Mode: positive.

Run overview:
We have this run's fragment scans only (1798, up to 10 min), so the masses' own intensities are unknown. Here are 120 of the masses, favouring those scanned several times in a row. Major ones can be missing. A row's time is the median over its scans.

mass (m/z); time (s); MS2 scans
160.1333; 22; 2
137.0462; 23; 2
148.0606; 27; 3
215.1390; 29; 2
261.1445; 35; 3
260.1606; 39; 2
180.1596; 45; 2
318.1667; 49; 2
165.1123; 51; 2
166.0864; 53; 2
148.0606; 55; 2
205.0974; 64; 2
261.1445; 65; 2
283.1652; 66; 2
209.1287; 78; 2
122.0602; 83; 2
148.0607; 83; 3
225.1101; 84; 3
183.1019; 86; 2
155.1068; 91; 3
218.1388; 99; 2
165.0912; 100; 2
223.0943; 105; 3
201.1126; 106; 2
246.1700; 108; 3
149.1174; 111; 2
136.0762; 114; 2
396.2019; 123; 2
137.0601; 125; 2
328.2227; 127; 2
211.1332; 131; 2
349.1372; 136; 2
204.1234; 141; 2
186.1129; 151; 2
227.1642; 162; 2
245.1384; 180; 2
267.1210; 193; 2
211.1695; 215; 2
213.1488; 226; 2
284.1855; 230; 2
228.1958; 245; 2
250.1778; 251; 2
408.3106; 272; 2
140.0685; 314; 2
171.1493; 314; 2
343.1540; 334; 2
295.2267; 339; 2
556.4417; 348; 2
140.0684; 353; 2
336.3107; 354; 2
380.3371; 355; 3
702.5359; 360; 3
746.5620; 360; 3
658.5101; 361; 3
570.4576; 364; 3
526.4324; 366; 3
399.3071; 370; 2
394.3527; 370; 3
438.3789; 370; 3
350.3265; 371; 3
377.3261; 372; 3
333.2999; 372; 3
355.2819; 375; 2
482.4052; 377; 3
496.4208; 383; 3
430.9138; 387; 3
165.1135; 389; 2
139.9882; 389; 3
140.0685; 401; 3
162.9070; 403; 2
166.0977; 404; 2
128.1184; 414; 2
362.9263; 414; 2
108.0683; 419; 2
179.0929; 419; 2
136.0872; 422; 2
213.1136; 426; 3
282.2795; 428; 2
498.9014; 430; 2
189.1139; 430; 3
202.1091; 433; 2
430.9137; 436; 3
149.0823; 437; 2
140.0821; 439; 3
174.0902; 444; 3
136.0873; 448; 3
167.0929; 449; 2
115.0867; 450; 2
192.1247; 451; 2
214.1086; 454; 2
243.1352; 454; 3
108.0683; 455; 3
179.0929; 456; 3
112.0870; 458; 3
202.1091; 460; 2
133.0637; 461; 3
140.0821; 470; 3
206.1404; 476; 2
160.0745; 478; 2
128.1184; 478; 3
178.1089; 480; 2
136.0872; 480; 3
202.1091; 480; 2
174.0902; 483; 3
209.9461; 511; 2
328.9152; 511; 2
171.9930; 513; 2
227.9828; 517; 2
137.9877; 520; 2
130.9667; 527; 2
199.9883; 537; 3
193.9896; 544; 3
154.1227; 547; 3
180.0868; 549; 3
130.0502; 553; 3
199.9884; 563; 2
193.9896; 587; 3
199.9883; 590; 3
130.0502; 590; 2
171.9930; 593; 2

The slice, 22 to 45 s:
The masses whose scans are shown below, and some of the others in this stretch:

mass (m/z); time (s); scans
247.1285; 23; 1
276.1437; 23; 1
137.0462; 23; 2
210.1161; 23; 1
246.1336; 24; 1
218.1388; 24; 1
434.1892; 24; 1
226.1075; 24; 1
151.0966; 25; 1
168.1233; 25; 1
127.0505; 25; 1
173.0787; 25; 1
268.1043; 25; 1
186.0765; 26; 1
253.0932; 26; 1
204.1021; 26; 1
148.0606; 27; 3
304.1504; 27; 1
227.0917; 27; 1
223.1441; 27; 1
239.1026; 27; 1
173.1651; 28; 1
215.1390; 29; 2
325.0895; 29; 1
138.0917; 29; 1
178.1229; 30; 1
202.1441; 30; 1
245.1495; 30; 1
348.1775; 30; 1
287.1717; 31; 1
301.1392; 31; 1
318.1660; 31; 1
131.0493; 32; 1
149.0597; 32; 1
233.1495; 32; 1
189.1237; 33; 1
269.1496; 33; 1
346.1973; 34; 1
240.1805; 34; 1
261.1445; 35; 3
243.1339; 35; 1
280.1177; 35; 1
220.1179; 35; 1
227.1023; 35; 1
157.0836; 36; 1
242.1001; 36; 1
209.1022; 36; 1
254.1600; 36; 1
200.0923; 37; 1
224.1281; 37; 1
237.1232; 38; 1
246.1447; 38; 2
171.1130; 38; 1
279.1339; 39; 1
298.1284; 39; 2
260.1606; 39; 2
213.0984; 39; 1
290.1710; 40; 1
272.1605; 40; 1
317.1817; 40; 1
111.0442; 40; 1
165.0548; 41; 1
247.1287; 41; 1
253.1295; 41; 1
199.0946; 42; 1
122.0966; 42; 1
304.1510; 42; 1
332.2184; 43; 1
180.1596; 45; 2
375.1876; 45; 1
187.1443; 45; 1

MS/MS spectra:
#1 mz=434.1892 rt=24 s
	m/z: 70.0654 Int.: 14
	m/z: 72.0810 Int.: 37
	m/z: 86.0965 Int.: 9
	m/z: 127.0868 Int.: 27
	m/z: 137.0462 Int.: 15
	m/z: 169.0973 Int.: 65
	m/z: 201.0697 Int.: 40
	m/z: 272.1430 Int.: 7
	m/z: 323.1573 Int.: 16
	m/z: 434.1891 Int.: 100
Likely formula C17H31N5O4S2 ([M+H]+, ion C17H32N5O4S2+). Confidence 0.86. Class: Carboxylic acids and derivatives.
Peak assignments:
  m/z 434.1891 C17H32N5O4S2+ precursor
  m/z 323.1573 C12H27N4O2S2+ loss of C5H5NO2
  m/z 272.1430 C12H22N3O2S+ loss of C5H10N2O2S
  m/z 169.0973 C8H13N2O2+
  m/z 127.0868 C6H11N2O+
  m/z 86.0965 C5H12N+
  m/z 72.0810 C4H10N+
  m/z 70.0654 C4H8N+

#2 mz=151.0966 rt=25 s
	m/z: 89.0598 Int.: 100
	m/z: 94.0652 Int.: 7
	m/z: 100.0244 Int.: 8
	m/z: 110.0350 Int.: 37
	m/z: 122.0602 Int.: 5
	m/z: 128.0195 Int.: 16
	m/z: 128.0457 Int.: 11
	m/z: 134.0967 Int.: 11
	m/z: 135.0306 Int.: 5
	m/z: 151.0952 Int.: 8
Likely formula C6H14O4 ([M+H]+, ion C6H15O4+). This scan alone may not settle the call. Confidence 0.92.
Peak assignments:
  m/z 151.0952 C6H15O4+ precursor
  m/z 89.0598 C4H9O2+ loss of C2H6O2
Ranked candidates for C6H14O4 [M+H]+:
  Triethylene glycol, OCCOCCOCCO 0.47
  not listed 0.53

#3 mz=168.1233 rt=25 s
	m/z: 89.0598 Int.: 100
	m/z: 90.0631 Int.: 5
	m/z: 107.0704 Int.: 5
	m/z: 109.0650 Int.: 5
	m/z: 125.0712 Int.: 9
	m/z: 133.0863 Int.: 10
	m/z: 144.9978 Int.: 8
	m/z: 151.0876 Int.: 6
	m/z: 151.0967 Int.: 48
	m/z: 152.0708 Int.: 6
Elutes with scan 2, and together they fit one molecule, C6H14O4, as [M+H]+ there and [M+NH4]+ here. Likely Triethylene glycol, OCCOCCOCCO (C6H14O4, [M+NH4]+). Confidence 0.71.
Peak assignments:
  m/z 151.0967 C6H15O4+ loss of NH3
  m/z 133.0863 C6H13O3+ loss of H2O + NH3
  m/z 107.0704 C4H11O3+ (piece *OCCOCCO)
  m/z 89.0598 C4H9O2+ (piece *CCOCCO)
Ranked candidates for C6H14O4 [M+NH4]+:
  Triethylene glycol, OCCOCCOCCO 0.71
  not listed 0.29

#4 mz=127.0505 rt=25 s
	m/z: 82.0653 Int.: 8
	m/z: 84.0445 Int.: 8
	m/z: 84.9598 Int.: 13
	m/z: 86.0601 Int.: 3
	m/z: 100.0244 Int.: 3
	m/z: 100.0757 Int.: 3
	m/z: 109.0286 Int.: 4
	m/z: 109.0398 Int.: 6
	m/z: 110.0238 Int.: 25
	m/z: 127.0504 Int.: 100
Tentatively Thymine, Cc1cnc(O)nc1O (C5H6N2O2, [M+H]+).

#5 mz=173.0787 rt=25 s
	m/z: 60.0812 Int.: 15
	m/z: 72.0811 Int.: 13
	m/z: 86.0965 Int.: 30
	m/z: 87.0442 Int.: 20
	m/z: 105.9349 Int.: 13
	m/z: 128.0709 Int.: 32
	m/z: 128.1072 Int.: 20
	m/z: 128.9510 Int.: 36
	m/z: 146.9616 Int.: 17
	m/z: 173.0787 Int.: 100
Comes out with scan 3, and the two masses fit one molecule, C6H14O4, as [M+NH4]+ there and [M+Na]+ here. Going by this scan only: Reads as inorganic or metal-containing ion. This scan alone may not settle the call. Confidence 0.78.

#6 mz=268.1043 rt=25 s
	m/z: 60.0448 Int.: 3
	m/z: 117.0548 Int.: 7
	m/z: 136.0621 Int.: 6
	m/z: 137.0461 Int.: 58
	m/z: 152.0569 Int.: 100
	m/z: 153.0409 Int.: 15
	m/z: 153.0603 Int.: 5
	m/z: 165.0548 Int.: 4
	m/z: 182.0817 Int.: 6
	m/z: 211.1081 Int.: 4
Likely formula C10H13N5O4 ([M+H]+, ion C10H14N5O4+). Confidence 0.99. Class: Purine nucleosides.
Peak assignments:
  m/z 153.0409 C5H5N4O2+ loss of C5H9NO2
  m/z 152.0569 C5H6N5O+ loss of C5H8O3
  m/z 137.0461 C5H5N4O+ loss of C5H9NO3
  m/z 136.0621 C5H6N5+ loss of C5H8O4
  m/z 117.0548 C5H9O3+ loss of C5H5N5O
Ranked candidates for C10H13N5O4 [M+H]+:
  2'-Deoxyguanosine, N=c1nc(O)c2ncn(C3CC(O)C(CO)O3)c2[nH]1 0.22
  O=c1[nH]c(NC2CC(O)C(CO)O2)nc2nc[nH]c12 0.06
  not listed 0.72

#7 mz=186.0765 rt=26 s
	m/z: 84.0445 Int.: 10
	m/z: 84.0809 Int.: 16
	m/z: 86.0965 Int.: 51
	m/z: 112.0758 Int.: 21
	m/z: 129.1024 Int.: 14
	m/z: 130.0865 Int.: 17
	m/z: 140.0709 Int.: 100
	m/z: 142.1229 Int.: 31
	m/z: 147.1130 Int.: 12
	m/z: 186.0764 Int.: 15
Composition C8H12NO4+; not identified further. Confidence 1.00.
Peak assignments:
  m/z 186.0764 C8H12NO4+ precursor
  m/z 140.0709 C7H10NO2+ loss of CH2O2
  m/z 130.0865 C6H12NO2+ loss of C2O2
  m/z 112.0758 C6H10NO+ loss of C2H2O3
  m/z 86.0965 C5H12N+ loss of C3O4
  m/z 84.0809 C5H10N+ loss of C3H2O4
  m/z 84.0445 C4H6NO+ loss of C4H6O3
Ranked candidates for C8H11NO4 [M+H]+:
  1-(2-oxopropanoyl)pyrrolidine-2-carboxylic acid, CC(=O)C(=O)N1CCCC1C(=O)O 0.23
  not listed 0.77

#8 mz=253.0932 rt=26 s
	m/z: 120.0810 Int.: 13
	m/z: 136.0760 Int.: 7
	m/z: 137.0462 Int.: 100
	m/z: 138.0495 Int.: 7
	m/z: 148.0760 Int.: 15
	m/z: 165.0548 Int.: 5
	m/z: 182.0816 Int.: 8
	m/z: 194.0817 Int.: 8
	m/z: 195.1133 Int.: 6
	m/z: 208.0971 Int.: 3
Likely Deoxyinosine, O=c1[nH]cnc2c1ncn2C1CC(O)C(CO)O1 (C10H12N4O4, [M+H]+). Confidence 0.73. Class: Purine nucleosides.
Peak assignments:
  m/z 182.0816 C9H12NO3+ loss of CHN3O
  m/z 148.0760 C9H10NO+ loss of CH3N3O3
  m/z 137.0462 C5H5N4O+ (piece *n1cnc2c(=O)[nH]cnc21)
  m/z 136.0760 C8H10NO+ loss of C2H3N3O3
  m/z 120.0810 C8H10N+ loss of C2H3N3O4
Ranked candidates for C10H12N4O4 [M+H]+:
  Deoxyinosine, O=c1[nH]cnc2c1ncn2C1CC(O)C(CO)O1 0.73
  not listed 0.27

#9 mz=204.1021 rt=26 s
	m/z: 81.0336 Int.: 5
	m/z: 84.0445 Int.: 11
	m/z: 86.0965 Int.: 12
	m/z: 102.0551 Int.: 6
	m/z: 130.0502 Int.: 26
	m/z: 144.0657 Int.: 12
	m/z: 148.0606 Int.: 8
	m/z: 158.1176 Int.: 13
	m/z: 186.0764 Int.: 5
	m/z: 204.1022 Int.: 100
Ion formula probably C12H14NO2+. This scan alone may not settle the call.

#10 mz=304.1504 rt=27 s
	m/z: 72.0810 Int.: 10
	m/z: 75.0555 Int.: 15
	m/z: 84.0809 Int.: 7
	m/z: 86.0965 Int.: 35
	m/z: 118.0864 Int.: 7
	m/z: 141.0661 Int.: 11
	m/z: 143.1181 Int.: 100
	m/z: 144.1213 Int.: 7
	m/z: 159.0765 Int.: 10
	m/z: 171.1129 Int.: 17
Likely formula C12H21N3O6 ([M+H]+, ion C12H22N3O6+). Confidence 0.99.
Peak assignments:
  m/z 171.1129 C8H15N2O2+ loss of C4H7NO4
  m/z 159.0765 C6H11N2O3+ loss of C6H11NO3
  m/z 143.1181 C7H15N2O+ loss of C5H7NO5
  m/z 141.0661 C6H9N2O2+ loss of C6H13NO4
  m/z 118.0864 C5H12NO2+ loss of C7H10N2O4
  m/z 86.0965 C5H12N+
  m/z 84.0809 C5H10N+
  m/z 75.0555 C2H7N2O+
  m/z 72.0810 C4H10N+
Ranked candidates for C12H21N3O6 [M+H]+:
  Gly-Ile-Asp, CCC(C)C(NC(=O)CN)C(=O)NC(CC(=O)O)C(=O)O 0.09
  Gly-Leu-Asp, CC(C)CC(NC(=O)CN)C(=O)NC(CC(=O)O)C(=O)O 0.04
  not listed 0.87

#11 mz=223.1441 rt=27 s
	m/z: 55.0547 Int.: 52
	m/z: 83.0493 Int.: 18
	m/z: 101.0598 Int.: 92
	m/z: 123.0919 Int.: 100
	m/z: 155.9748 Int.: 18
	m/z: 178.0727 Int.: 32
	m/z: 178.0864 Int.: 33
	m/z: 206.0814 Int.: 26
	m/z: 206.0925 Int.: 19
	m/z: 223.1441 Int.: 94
Composition C12H19N2O2+; not identified further. Confidence 0.96.
Peak assignments:
  m/z 223.1441 C12H19N2O2+ precursor
  m/z 178.0864 C10H12NO2+ loss of C2H7N
  m/z 123.0919 C7H11N2+ loss of C5H8O2
  m/z 101.0598 C5H9O2+ loss of C7H10N2
  m/z 83.0493 C5H7O+ loss of C7H12N2O
  m/z 55.0547 C4H7+ loss of C8H12N2O2

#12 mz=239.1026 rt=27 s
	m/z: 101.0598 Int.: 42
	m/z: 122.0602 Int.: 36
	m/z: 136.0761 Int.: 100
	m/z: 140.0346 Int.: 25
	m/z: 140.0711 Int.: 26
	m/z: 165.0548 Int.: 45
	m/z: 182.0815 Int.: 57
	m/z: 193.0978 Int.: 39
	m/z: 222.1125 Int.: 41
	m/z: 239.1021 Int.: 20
Likely Gly-Tyr, NCC(=O)NC(Cc1ccc(O)cc1)C(=O)O or a close isomer (C11H14N2O4, [M+H]+). Confidence 0.83. Class: Carboxylic acids and derivatives.
Peak assignments:
  m/z 239.1021 C11H15N2O4+ precursor
  m/z 193.0978 C10H13N2O2+ loss of CH2O2
  m/z 182.0815 C9H12NO3+ loss of C2H3NO
  m/z 165.0548 C9H9O3+ loss of C2H6N2O
  m/z 140.0711 C7H10NO2+ loss of C4H5NO2
  m/z 140.0346 C6H6NO3+ loss of C5H9NO
  m/z 136.0761 C8H10NO+ loss of C3H5NO3
  m/z 122.0602 C7H8NO+ loss of C4H7NO3
  m/z 101.0598 C5H9O2+ loss of C6H6N2O2
Ranked candidates for C11H14N2O4 [M+H]+:
  Gly-Tyr, NCC(=O)NC(Cc1ccc(O)cc1)C(=O)O 0.48
  not listed 0.52

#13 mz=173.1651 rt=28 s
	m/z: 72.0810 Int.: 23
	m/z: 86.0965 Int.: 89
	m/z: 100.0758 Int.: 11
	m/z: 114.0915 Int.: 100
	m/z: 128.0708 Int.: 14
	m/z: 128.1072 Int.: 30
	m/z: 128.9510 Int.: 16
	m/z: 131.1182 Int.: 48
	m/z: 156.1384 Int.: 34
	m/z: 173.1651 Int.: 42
Likely formula C9H20N2O ([M+H]+, ion C9H21N2O+). Confidence 0.94.
Peak assignments:
  m/z 173.1651 C9H21N2O+ precursor
  m/z 156.1384 C9H18NO+ loss of NH3
  m/z 131.1182 C6H15N2O+ loss of C3H6
  m/z 128.1072 C7H14NO+ loss of C2H7N
  m/z 114.0915 C6H12NO+ loss of C3H9N
  m/z 100.0758 C5H10NO+ loss of C4H11N
  m/z 86.0965 C5H12N+ loss of C4H9NO
  m/z 72.0810 C4H10N+ loss of C5H11NO

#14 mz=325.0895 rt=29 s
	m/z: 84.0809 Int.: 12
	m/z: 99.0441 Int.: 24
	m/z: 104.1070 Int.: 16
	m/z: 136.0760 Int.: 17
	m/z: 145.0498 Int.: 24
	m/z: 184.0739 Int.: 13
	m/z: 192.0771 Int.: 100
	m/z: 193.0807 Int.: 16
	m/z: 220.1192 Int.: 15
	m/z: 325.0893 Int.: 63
Fragments with one fitting formula: 145.0498 C6H9O4+, 136.0760 C8H10NO+, 104.1070 C5H14NO+, 99.0441 C5H7O2+, 84.0809 C5H10N+.

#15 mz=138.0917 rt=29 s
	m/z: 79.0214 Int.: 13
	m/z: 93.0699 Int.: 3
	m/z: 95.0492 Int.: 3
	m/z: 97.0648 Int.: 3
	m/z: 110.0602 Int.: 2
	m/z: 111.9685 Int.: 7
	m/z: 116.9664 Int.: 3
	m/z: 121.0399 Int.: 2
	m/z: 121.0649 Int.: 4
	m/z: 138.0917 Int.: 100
Ion formula probably C8H12NO+. This scan alone may not settle the call.

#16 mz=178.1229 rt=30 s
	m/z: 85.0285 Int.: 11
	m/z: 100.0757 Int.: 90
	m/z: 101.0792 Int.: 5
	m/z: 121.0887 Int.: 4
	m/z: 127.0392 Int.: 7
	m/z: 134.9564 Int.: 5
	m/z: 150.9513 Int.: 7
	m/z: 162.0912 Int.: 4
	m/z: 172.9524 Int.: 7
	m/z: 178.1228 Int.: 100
Ion formula probably C11H16NO+. Confidence 0.63.
Peak assignments:
  m/z 178.1228 C11H16NO+ precursor
  m/z 162.0912 C10H12NO+ loss of CH4
  m/z 100.0757 C5H10NO+ loss of C6H6

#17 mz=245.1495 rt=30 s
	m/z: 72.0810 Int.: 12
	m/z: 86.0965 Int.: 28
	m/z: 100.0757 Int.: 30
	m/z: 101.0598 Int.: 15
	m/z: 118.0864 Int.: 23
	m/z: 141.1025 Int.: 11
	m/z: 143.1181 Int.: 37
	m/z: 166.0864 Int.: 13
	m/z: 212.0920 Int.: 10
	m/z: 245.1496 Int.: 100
Composition C11H21N2O4+; not identified further. Confidence 0.99. Class: Carboxylic acids and derivatives.
Peak assignments:
  m/z 245.1496 C11H21N2O4+ precursor
  m/z 166.0864 C9H12NO2+
  m/z 143.1181 C7H15N2O+ loss of C4H6O3
  m/z 141.1025 C7H13N2O+ loss of C4H8O3
  m/z 118.0864 C5H12NO2+ loss of C6H9NO2
  m/z 101.0598 C5H9O2+ loss of C6H12N2O2
  m/z 100.0757 C5H10NO+ loss of C6H11NO3
  m/z 86.0965 C5H12N+ loss of C6H9NO4
  m/z 72.0810 C4H10N+ loss of C7H11NO4

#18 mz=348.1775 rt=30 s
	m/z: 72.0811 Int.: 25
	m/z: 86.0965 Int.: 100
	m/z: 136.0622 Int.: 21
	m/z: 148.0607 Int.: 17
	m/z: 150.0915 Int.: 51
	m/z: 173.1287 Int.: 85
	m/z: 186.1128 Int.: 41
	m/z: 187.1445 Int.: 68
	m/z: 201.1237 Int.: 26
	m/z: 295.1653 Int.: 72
Likely formula C14H25N3O7 ([M+H]+, ion C14H26N3O7+). Confidence 0.99. Class: Polypeptides.
Peak assignments:
  m/z 201.1237 C9H17N2O3+ loss of C5H9NO4
  m/z 187.1445 C9H19N2O2+ loss of C5H7NO5
  m/z 186.1128 C9H16NO3+ loss of C5H10N2O4
  m/z 173.1287 C8H17N2O2+ loss of C6H9NO5
  m/z 150.0915 C9H12NO+ loss of C5H14N2O6
  m/z 148.0607 C5H10NO4+
  m/z 86.0965 C5H12N+
  m/z 72.0811 C4H10N+

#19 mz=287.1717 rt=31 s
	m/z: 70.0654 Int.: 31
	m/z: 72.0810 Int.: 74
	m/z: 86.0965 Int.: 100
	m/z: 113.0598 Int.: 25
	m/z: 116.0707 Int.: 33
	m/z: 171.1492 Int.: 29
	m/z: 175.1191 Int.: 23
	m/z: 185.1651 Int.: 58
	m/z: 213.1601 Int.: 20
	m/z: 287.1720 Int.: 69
Likely formula C12H22N4O4 ([M+H]+, ion C12H23N4O4+). Confidence 0.75.
Peak assignments:
  m/z 287.1720 C12H23N4O4+ precursor
  m/z 213.1601 C11H21N2O2+ loss of CH2N2O2
  m/z 185.1651 C10H21N2O+ loss of C2H2N2O3
  m/z 175.1191 C6H15N4O2+ loss of C6H8O2
  m/z 171.1492 C9H19N2O+ loss of C3H4N2O3
  m/z 116.0707 C5H10NO2+ loss of C7H13N3O2
  m/z 113.0598 C6H9O2+ loss of C6H14N4O2
  m/z 86.0965 C5H12N+
  m/z 72.0810 C4H10N+
  m/z 70.0654 C4H8N+

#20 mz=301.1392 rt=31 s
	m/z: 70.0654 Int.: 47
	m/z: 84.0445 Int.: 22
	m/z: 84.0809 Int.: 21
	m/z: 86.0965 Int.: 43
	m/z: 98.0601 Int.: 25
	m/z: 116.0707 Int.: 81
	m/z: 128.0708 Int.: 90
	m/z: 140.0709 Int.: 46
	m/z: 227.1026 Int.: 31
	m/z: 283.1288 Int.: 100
Likely formula C13H20N2O6 ([M+H]+, ion C13H21N2O6+). Confidence 0.81.
Peak assignments:
  m/z 283.1288 C13H19N2O5+ loss of H2O
  m/z 227.1026 C10H15N2O4+ loss of C3H6O2
  m/z 140.0709 C7H10NO2+ loss of C6H11NO4
  m/z 128.0708 C6H10NO2+ loss of C7H11NO4
  m/z 116.0707 C5H10NO2+ loss of C8H11NO4
  m/z 98.0601 C5H8NO+
  m/z 86.0965 C5H12N+
  m/z 84.0809 C5H10N+
  m/z 84.0445 C4H6NO+
  m/z 70.0654 C4H8N+

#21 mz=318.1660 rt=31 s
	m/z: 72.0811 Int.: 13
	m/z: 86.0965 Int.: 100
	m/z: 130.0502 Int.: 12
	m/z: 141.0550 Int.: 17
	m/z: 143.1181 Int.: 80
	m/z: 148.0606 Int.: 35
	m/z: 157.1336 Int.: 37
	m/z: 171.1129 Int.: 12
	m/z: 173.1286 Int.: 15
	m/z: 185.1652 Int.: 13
Elutes with scan 20, and together they fit one molecule, C13H20N2O6, as [M+H]+ there and [M+NH4]+ here. So this ion is probably C13H24N3O6+.
Peak assignments:
  m/z 185.1652 C10H21N2O+ loss of C3H3NO5
  m/z 173.1286 C8H17N2O2+ loss of C5H7NO4
  m/z 171.1129 C8H15N2O2+ loss of C5H9NO4
  m/z 157.1336 C8H17N2O+ loss of C5H7NO5
  m/z 148.0606 C5H10NO4+ loss of C8H14N2O2
  m/z 143.1181 C7H15N2O+ loss of C6H9NO5
  m/z 141.0550 C7H9O3+ loss of C6H15N3O3
  m/z 130.0502 C5H8NO3+ loss of C8H16N2O3
  m/z 86.0965 C5H12N+
  m/z 72.0811 C4H10N+

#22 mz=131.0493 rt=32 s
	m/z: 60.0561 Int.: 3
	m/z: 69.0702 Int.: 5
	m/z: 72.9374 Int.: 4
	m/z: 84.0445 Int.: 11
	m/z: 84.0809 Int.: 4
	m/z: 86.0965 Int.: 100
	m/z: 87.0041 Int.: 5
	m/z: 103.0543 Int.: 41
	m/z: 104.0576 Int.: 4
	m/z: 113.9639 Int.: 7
Precursor loses CO to 103.0543. Fragments with one fitting formula: 103.0543 C8H7+.

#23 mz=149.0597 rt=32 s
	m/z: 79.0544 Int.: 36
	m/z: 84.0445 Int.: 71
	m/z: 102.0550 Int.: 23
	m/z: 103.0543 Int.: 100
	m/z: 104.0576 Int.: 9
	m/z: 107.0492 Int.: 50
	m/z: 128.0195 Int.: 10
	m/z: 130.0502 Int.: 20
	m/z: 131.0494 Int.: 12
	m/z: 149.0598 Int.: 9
Likely formula C9H8O2 ([M+H]+, ion C9H9O2+). Confidence 0.99.
Peak assignments:
  m/z 149.0598 C9H9O2+ precursor
  m/z 131.0494 C9H7O+ loss of H2O
  m/z 107.0492 C7H7O+ loss of C2H2O
  m/z 103.0543 C8H7+ loss of CH2O2
  m/z 79.0544 C6H7+ loss of C3H2O2

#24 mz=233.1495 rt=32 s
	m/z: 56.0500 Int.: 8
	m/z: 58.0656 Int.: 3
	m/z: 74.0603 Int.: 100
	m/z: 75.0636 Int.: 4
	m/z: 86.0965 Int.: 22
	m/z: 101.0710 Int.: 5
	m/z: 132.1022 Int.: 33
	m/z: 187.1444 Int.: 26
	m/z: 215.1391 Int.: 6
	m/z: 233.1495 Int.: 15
Likely formula C10H20N2O4 ([M+H]+, ion C10H21N2O4+). Confidence 0.99. Class: Carboxylic acids and derivatives.
Peak assignments:
  m/z 233.1495 C10H21N2O4+ precursor
  m/z 215.1391 C10H19N2O3+ loss of H2O
  m/z 187.1444 C9H19N2O2+ loss of CH2O2
  m/z 132.1022 C6H14NO2+ loss of C4H7NO2
  m/z 101.0710 C4H9N2O+ loss of C6H12O3
  m/z 86.0965 C5H12N+ loss of C5H9NO4
  m/z 74.0603 C3H8NO+ loss of C7H13NO3
  m/z 56.0500 C3H6N+ loss of C7H15NO4

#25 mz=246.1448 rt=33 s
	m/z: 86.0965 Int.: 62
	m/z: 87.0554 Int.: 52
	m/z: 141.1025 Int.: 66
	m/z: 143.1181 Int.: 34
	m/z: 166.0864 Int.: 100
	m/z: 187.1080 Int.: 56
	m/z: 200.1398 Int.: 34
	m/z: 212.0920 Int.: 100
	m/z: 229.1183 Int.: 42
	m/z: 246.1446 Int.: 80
Likely formula C10H19N3O4 ([M+H]+, ion C10H20N3O4+). Confidence 0.97. Class: Carboxylic acids and derivatives.
Peak assignments:
  m/z 246.1446 C10H20N3O4+ precursor
  m/z 229.1183 C10H17N2O4+ loss of NH3
  m/z 200.1398 C9H18N3O2+ loss of CH2O2
  m/z 187.1080 C8H15N2O3+ loss of C2H5NO
  m/z 166.0864 C9H12NO2+
  m/z 143.1181 C7H15N2O+ loss of C3H5NO3
  m/z 141.1025 C7H13N2O+ loss of C3H7NO3
  m/z 87.0554 C3H7N2O+ loss of C7H13NO3
  m/z 86.0965 C5H12N+ loss of C5H8N2O4
Ranked candidates for C10H19N3O4 [M+H]+:
  Asparaginyl-Isoleucine, CCC(C)C(NC(=O)C(N)CC(N)=O)C(=O)O 0.18
  Asn-Leu, CC(C)CC(NC(=O)C(N)CC(N)=O)C(=O)O 0.04
  not listed 0.78

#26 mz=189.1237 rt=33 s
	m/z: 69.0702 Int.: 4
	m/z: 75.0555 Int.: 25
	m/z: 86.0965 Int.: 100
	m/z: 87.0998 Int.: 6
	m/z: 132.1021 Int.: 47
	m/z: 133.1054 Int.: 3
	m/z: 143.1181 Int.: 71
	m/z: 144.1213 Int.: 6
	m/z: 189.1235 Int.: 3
Likely formula C8H16N2O3 ([M+H]+, ion C8H17N2O3+). Confidence 0.97. Class: Carboxylic acids and derivatives.
Peak assignments:
  m/z 189.1235 C8H17N2O3+ precursor
  m/z 143.1181 C7H15N2O+ loss of CH2O2
  m/z 132.1021 C6H14NO2+ loss of C2H3NO
  m/z 86.0965 C5H12N+ loss of C3H5NO3
  m/z 75.0555 C2H7N2O+ loss of C6H10O2
  m/z 69.0702 C5H9+ loss of C3H8N2O3
Ranked candidates for C8H16N2O3 [M+H]+:
  Gly-Ile, CCC(C)C(NC(=O)CN)C(=O)O 0.15
  Gly-Leu, CC(C)CC(NC(=O)CN)C(=O)O 0.12
  not listed 0.73

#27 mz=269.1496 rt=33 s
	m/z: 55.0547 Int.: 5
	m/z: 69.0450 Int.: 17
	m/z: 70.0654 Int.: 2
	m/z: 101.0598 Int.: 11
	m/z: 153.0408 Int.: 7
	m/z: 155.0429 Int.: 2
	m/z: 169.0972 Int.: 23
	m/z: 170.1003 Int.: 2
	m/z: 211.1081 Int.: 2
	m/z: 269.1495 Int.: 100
Ion formula probably C13H21N2O4+. Confidence 0.69.
Peak assignments:
  m/z 269.1495 C13H21N2O4+ precursor
  m/z 211.1081 C10H15N2O3+ loss of C3H6O
  m/z 169.0972 C8H13N2O2+ loss of C5H8O2
  m/z 101.0598 C5H9O2+ loss of C8H12N2O2
  m/z 70.0654 C4H8N+ loss of C9H13NO4
  m/z 69.0450 C3H5N2+
  m/z 55.0547 C4H7+
Ranked candidates for C13H21N2O4 [M]+:
  O=C(O)CCCCn1cc[n+](CCCCC(=O)O)c1 (in silico) 0.17
  not listed 0.83

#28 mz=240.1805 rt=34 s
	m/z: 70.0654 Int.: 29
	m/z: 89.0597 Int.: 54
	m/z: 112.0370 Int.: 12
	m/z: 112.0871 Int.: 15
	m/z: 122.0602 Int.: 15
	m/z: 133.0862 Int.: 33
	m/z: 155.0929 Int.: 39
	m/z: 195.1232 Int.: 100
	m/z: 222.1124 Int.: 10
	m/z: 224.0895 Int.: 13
Composition C10H26NO5+; not identified further. Confidence 0.93. Class: Organooxygen compounds.
Peak assignments:
  m/z 195.1232 C8H19O5+ loss of C2H7N
  m/z 89.0597 C4H9O2+

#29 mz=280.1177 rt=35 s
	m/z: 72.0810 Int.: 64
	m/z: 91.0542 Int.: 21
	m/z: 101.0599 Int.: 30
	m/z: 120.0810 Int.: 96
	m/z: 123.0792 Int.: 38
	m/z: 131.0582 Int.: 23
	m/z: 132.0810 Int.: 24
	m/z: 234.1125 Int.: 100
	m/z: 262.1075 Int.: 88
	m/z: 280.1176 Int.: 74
Composition C14H18NO5+; not identified further. Confidence 0.99. Class: Carboxylic acids and derivatives.
Peak assignments:
  m/z 280.1176 C14H18NO5+ precursor
  m/z 262.1075 C14H16NO4+ loss of H2O
  m/z 234.1125 C13H16NO3+ loss of CH2O2
  m/z 132.0810 C9H10N+ loss of C5H8O5
  m/z 120.0810 C8H10N+ loss of C6H8O5
  m/z 101.0599 C5H9O2+ loss of C9H9NO3
  m/z 91.0542 C7H7+ loss of C7H11NO5
  m/z 72.0810 C4H10N+

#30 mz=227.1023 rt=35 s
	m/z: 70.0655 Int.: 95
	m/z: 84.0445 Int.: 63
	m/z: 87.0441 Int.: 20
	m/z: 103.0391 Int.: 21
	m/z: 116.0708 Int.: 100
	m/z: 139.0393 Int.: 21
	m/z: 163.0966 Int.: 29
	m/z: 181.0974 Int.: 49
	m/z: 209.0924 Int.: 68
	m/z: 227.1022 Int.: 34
Likely formula C10H14N2O4 ([M+H]+, ion C10H15N2O4+). Confidence 0.93.
Peak assignments:
  m/z 227.1022 C10H15N2O4+ precursor
  m/z 209.0924 C10H13N2O3+ loss of H2O
  m/z 181.0974 C9H13N2O2+ loss of CH2O2
  m/z 139.0393 C7H7O3+ loss of C3H8N2O
  m/z 116.0708 C5H10NO2+ loss of C5H5NO2
  m/z 103.0391 C4H7O3+ loss of C6H8N2O
  m/z 87.0441 C4H7O2+ loss of C6H8N2O2
  m/z 84.0445 C4H6NO+ loss of C6H9NO3
  m/z 70.0655 C4H8N+ loss of C6H7NO4

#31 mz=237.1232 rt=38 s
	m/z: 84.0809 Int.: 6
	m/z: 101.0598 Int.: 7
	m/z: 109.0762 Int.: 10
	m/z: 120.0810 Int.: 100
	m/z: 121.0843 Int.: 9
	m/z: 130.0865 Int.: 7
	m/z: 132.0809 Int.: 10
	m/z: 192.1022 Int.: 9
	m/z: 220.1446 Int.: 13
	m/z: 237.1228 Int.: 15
Likely formula C12H16N2O3 ([M+H]+, ion C12H17N2O3+). Confidence 0.93.
Peak assignments:
  m/z 237.1228 C12H17N2O3+ precursor
  m/z 192.1022 C11H14NO2+ loss of CH3NO
  m/z 132.0809 C9H10N+ loss of C3H7NO3
  m/z 130.0865 C6H12NO2+ loss of C6H5NO
  m/z 120.0810 C8H10N+ loss of C4H7NO3
  m/z 109.0762 C6H9N2+ loss of C6H8O3
  m/z 101.0598 C5H9O2+ loss of C7H8N2O
  m/z 84.0809 C5H10N+ loss of C7H7NO3

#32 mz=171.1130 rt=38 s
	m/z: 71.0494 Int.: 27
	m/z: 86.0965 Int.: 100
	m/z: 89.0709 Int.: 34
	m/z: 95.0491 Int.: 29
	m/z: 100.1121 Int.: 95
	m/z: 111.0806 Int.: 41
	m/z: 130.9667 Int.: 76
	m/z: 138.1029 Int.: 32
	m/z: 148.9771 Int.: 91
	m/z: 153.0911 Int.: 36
Composition C8H15N2O2+; not identified further. Confidence 0.92.
Peak assignments:
  m/z 111.0806 C7H11O+ loss of CH4N2O
  m/z 100.1121 C6H14N+ loss of C2HNO2
  m/z 95.0491 C6H7O+ loss of C2H8N2O
  m/z 89.0709 C3H9N2O+ loss of C5H6O
  m/z 86.0965 C5H12N+ loss of C3H3NO2
  m/z 71.0494 C4H7O+ loss of C4H8N2O

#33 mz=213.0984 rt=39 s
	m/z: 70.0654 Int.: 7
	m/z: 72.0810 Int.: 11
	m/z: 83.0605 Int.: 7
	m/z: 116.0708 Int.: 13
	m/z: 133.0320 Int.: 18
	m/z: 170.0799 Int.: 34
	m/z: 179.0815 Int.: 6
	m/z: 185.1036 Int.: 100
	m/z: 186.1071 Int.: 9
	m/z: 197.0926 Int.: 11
Likely formula C8H12N4O3 ([M+H]+, ion C8H13N4O3+). Confidence 0.90.
Peak assignments:
  m/z 185.1036 C7H13N4O2+ loss of CO
  m/z 170.0799 C6H10N4O2+•
  m/z 116.0708 C5H10NO2+ loss of C3H3N3O
  m/z 83.0605 C4H7N2+ loss of C4H6N2O3
  m/z 72.0810 C4H10N+ loss of C4H3N3O3
  m/z 70.0654 C4H8N+ loss of C4H5N3O3
Ranked candidates for C8H12N4O3 [M+H]+:
  CN(C=O)c1c(N)n(C)c(=O)n(C)c1=O 0.48
  not listed 0.52

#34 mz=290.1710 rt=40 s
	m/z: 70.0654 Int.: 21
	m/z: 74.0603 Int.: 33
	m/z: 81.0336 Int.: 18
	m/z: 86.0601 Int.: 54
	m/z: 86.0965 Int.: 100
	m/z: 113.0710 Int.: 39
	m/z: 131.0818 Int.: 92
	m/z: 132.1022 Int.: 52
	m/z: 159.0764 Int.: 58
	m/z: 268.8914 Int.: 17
Likely formula C12H23N3O5 ([M+H]+, ion C12H24N3O5+). Confidence 0.96. Class: Carboxylic acids and derivatives.
Peak assignments:
  m/z 159.0764 C6H11N2O3+ loss of C6H13NO2
  m/z 132.1022 C6H14NO2+ loss of C6H10N2O3
  m/z 131.0818 C5H11N2O2+ loss of C7H13NO3
  m/z 113.0710 C5H9N2O+ loss of C7H15NO4
  m/z 86.0965 C5H12N+
  m/z 86.0601 C4H8NO+
  m/z 81.0336 C5H5O+
  m/z 74.0603 C3H8NO+
  m/z 70.0654 C4H8N+
Ranked candidates for C12H23N3O5 [M+H]+:
  Gly-Thr-Leu, CC(C)CC(NC(=O)C(NC(=O)CN)C(C)O)C(=O)O 0.12
  Ser-Ala-Leu, CC(C)CC(NC(=O)C(C)NC(=O)C(N)CO)C(=O)O 0.03
  not listed 0.85

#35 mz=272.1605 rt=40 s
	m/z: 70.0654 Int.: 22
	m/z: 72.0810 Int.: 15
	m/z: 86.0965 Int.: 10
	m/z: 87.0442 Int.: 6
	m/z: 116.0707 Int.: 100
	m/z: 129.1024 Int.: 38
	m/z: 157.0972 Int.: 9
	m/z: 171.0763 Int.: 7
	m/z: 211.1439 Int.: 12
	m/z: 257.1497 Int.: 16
Comes out with scan 34, and together they fit one molecule, C12H23N3O5, as [M+H]+ there and [M+H-H2O]+ here. That would make the ion C12H22N3O4+.
Peak assignments:
  m/z 211.1439 C11H19N2O2+ loss of CH3NO2
  m/z 171.0763 C7H11N2O3+ loss of C5H11NO
  m/z 157.0972 C7H13N2O2+ loss of C5H9NO2
  m/z 129.1024 C6H13N2O+ loss of C6H9NO3
  m/z 116.0707 C5H10NO2+ loss of C7H12N2O2
  m/z 87.0442 C4H7O2+ loss of C8H15N3O2
  m/z 86.0965 C5H12N+ loss of C7H10N2O4
  m/z 72.0810 C4H10N+
  m/z 70.0654 C4H8N+
Ranked candidates for C12H21N3O4 [M+H]+:
  Gly-Val-Pro, CC(C)C(NC(=O)CN)C(=O)N1CCCC1C(=O)O 0.13
  CCC(C)C(NC(N)=O)C(=O)N1CCCC1C(=O)O (in silico) 0.04
  not listed 0.83

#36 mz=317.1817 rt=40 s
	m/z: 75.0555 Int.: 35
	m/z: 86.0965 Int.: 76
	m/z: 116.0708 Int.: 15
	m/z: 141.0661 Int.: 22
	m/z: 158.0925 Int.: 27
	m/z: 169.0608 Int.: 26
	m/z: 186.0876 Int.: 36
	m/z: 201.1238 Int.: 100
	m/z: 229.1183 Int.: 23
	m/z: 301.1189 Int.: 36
Likely formula C13H24N4O5 ([M+H]+, ion C13H25N4O5+). Confidence 0.90.
Peak assignments:
  m/z 229.1183 C10H17N2O4+ loss of C3H8N2O
  m/z 201.1238 C9H17N2O3+ loss of C4H8N2O2
  m/z 186.0876 C7H12N3O3+ loss of C6H13NO2
  m/z 169.0608 C7H9N2O3+ loss of C6H16N2O2
  m/z 158.0925 C6H12N3O2+ loss of C7H13NO3
  m/z 141.0661 C6H9N2O2+ loss of C7H16N2O3
  m/z 116.0708 C5H10NO2+
  m/z 86.0965 C5H12N+
  m/z 75.0555 C2H7N2O+

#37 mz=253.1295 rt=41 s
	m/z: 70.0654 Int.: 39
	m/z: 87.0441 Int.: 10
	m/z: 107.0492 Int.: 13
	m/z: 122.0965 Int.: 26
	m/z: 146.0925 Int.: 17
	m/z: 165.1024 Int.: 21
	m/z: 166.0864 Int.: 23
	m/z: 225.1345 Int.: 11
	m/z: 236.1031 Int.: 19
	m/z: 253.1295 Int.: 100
Likely formula C11H16N4O3 ([M+H]+, ion C11H17N4O3+). Confidence 0.82. Class: Carboxylic acids and derivatives.
Peak assignments:
  m/z 253.1295 C11H17N4O3+ precursor
  m/z 236.1031 C11H14N3O3+ loss of NH3
  m/z 225.1345 C10H17N4O2+ loss of CO
  m/z 166.0864 C9H12NO2+ loss of C2H5N3O
  m/z 165.1024 C9H13N2O+ loss of C2H4N2O2
  m/z 146.0925 C5H12N3O2+ loss of C6H5NO
  m/z 122.0965 C8H12N+ loss of C3H5N3O3
  m/z 107.0492 C7H7O+ loss of C4H10N4O2
  m/z 87.0441 C4H7O2+ loss of C7H10N4O
  m/z 70.0654 C4H8N+ loss of C7H9N3O3

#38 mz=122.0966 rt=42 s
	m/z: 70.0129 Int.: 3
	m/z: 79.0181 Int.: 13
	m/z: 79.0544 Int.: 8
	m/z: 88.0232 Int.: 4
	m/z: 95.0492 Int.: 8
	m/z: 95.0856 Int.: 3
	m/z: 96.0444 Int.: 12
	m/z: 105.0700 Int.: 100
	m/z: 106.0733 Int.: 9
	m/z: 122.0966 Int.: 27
Composition C8H12N+; not identified further. Confidence 1.00.
Peak assignments:
  m/z 122.0966 C8H12N+ precursor
  m/z 105.0700 C8H9+ loss of NH3
  m/z 79.0544 C6H7+ loss of C2H5N

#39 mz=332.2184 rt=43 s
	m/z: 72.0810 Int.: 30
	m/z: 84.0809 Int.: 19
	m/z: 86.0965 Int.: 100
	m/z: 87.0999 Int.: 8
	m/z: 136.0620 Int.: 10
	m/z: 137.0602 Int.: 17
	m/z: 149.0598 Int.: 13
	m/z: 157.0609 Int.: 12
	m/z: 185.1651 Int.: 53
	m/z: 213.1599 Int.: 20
Likely formula C15H29N3O5 ([M+H]+, ion C15H30N3O5+). Confidence 0.95.
Peak assignments:
  m/z 213.1599 C11H21N2O2+ loss of C4H9NO3
  m/z 185.1651 C10H21N2O+ loss of C5H9NO4
  m/z 157.0609 C6H9N2O3+ loss of C9H21NO2
  m/z 149.0598 C9H9O2+
  m/z 137.0602 C8H9O2+
  m/z 86.0965 C5H12N+
  m/z 84.0809 C5H10N+
  m/z 72.0810 C4H10N+
Ranked candidates for C15H29N3O5 [M+H]+:
  Leu-Val-Thr, CC(C)CC(N)C(=O)NC(C(=O)NC(C(=O)O)C(C)O)C(C)C 0.08
  Ile-Val-Thr, CCC(C)C(N)C(=O)NC(C(=O)NC(C(=O)O)C(C)O)C(C)C 0.03
  not listed 0.89

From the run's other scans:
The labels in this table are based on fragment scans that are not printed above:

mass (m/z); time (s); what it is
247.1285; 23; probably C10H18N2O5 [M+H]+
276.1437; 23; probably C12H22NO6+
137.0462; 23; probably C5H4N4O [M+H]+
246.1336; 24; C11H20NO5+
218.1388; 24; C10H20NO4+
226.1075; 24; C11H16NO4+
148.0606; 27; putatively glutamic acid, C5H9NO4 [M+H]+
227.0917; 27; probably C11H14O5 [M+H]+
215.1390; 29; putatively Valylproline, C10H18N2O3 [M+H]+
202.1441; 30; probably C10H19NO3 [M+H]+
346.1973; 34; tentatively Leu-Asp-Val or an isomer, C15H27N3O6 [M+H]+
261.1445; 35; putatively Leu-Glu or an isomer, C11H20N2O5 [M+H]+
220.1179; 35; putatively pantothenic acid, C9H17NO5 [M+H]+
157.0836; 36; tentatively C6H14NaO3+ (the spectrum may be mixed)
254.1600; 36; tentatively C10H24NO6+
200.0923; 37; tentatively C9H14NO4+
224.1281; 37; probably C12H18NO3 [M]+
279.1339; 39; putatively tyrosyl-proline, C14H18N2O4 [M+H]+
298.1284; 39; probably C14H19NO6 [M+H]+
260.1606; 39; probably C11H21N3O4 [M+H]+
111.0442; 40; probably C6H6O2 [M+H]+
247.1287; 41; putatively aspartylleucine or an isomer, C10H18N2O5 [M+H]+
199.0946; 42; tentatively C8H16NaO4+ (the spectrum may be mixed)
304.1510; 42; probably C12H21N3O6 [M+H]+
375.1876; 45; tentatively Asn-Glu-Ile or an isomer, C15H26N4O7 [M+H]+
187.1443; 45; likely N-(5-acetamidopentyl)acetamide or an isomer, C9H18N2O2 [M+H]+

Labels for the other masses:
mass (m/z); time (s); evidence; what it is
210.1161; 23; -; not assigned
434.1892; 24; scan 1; probably C17H31N5O4S2 [M+H]+
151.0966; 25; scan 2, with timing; probably [M+H]+ of the molecule that gives 168.1233 (likely Triethylene glycol), usually a lab contaminant
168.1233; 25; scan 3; likely Triethylene glycol, C6H14O4 [M+NH4]+, usually a lab contaminant
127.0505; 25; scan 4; tentatively Thymine, C5H6N2O2 [M+H]+
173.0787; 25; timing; probably [M+Na]+ of the molecule that gives 168.1233 (likely Triethylene glycol), usually a lab contaminant
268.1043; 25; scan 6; probably C10H13N5O4 [M+H]+
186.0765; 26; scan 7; C8H12NO4+
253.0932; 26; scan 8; likely Deoxyinosine, C10H12N4O4 [M+H]+
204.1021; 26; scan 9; tentatively C12H14NO2+
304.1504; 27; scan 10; probably C12H21N3O6 [M+H]+
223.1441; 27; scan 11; C12H19N2O2+
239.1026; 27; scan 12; likely Gly-Tyr or an isomer, C11H14N2O4 [M+H]+
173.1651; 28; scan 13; probably C9H20N2O [M+H]+
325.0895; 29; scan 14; not assigned
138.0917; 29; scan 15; tentatively C8H12NO+
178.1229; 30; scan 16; tentatively C11H16NO+
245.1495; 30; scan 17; C11H21N2O4+
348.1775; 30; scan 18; probably C14H25N3O7 [M+H]+
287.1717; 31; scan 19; probably C12H22N4O4 [M+H]+
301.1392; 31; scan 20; probably C13H20N2O6 [M+H]+
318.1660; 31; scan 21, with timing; probably [M+NH4]+ of the molecule that gives 301.1392 (C13H20N2O6)
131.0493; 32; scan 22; not assigned
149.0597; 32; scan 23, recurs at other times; probably C9H8O2 [M+H]+ (perhaps background, or a peak's tail)
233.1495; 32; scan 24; probably C10H20N2O4 [M+H]+
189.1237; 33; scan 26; probably C8H16N2O3 [M+H]+
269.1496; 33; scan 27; tentatively C13H21N2O4+
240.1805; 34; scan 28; C10H26NO5+
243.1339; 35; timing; probably [M+H-NH3]+ of the molecule that gives 260.1606 (C11H21N3O4)
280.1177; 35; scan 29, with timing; probably [M+H-H2O]+ of the molecule that gives 298.1284 (C14H19NO6)
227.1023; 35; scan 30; probably C10H14N2O4 [M+H]+
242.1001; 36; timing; probably [M+Na]+ of the molecule that gives 220.1179 (putatively pantothenic acid)
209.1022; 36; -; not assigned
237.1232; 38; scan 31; probably C12H16N2O3 [M+H]+
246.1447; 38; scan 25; probably C10H19N3O4 [M+H]+
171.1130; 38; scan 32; C8H15N2O2+
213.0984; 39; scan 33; probably C8H12N4O3 [M+H]+
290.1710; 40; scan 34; probably C12H23N3O5 [M+H]+
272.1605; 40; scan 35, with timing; probably [M+H-H2O]+ of the molecule that gives 290.1710 (C12H23N3O5)
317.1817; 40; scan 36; probably C13H24N4O5 [M+H]+
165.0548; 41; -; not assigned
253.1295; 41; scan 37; probably C11H16N4O3 [M+H]+
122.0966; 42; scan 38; C8H12N+
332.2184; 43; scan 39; probably C15H29N3O5 [M+H]+
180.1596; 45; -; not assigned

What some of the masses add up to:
- At 25 s, 3 masses probably come from one molecule, likely Triethylene glycol (C6H14O4), usually a lab contaminant: 168.1233 [M+NH4]+, 151.0966 [M+H]+ and 173.0787 [M+Na]+.
- At 31 s, 2 masses probably come from one molecule, C13H20N2O6: 301.1392 [M+H]+ and 318.1660 [M+NH4]+.
- At 35 s, 2 masses probably come from one molecule, putatively pantothenic acid (C9H17NO5): 220.1179 [M+H]+ and 242.1001 [M+Na]+.
- At 39 s, 2 masses probably come from one molecule, C14H19NO6: 298.1284 [M+H]+ and 280.1177 [M+H-H2O]+.
- At 39 s, 2 masses probably come from one molecule, C11H21N3O4: 260.1606 [M+H]+ and 243.1339 [M+H-NH3]+.
- At 40 s, 2 masses probably come from one molecule, C12H23N3O5: 290.1710 [M+H]+ and 272.1605 [M+H-H2O]+.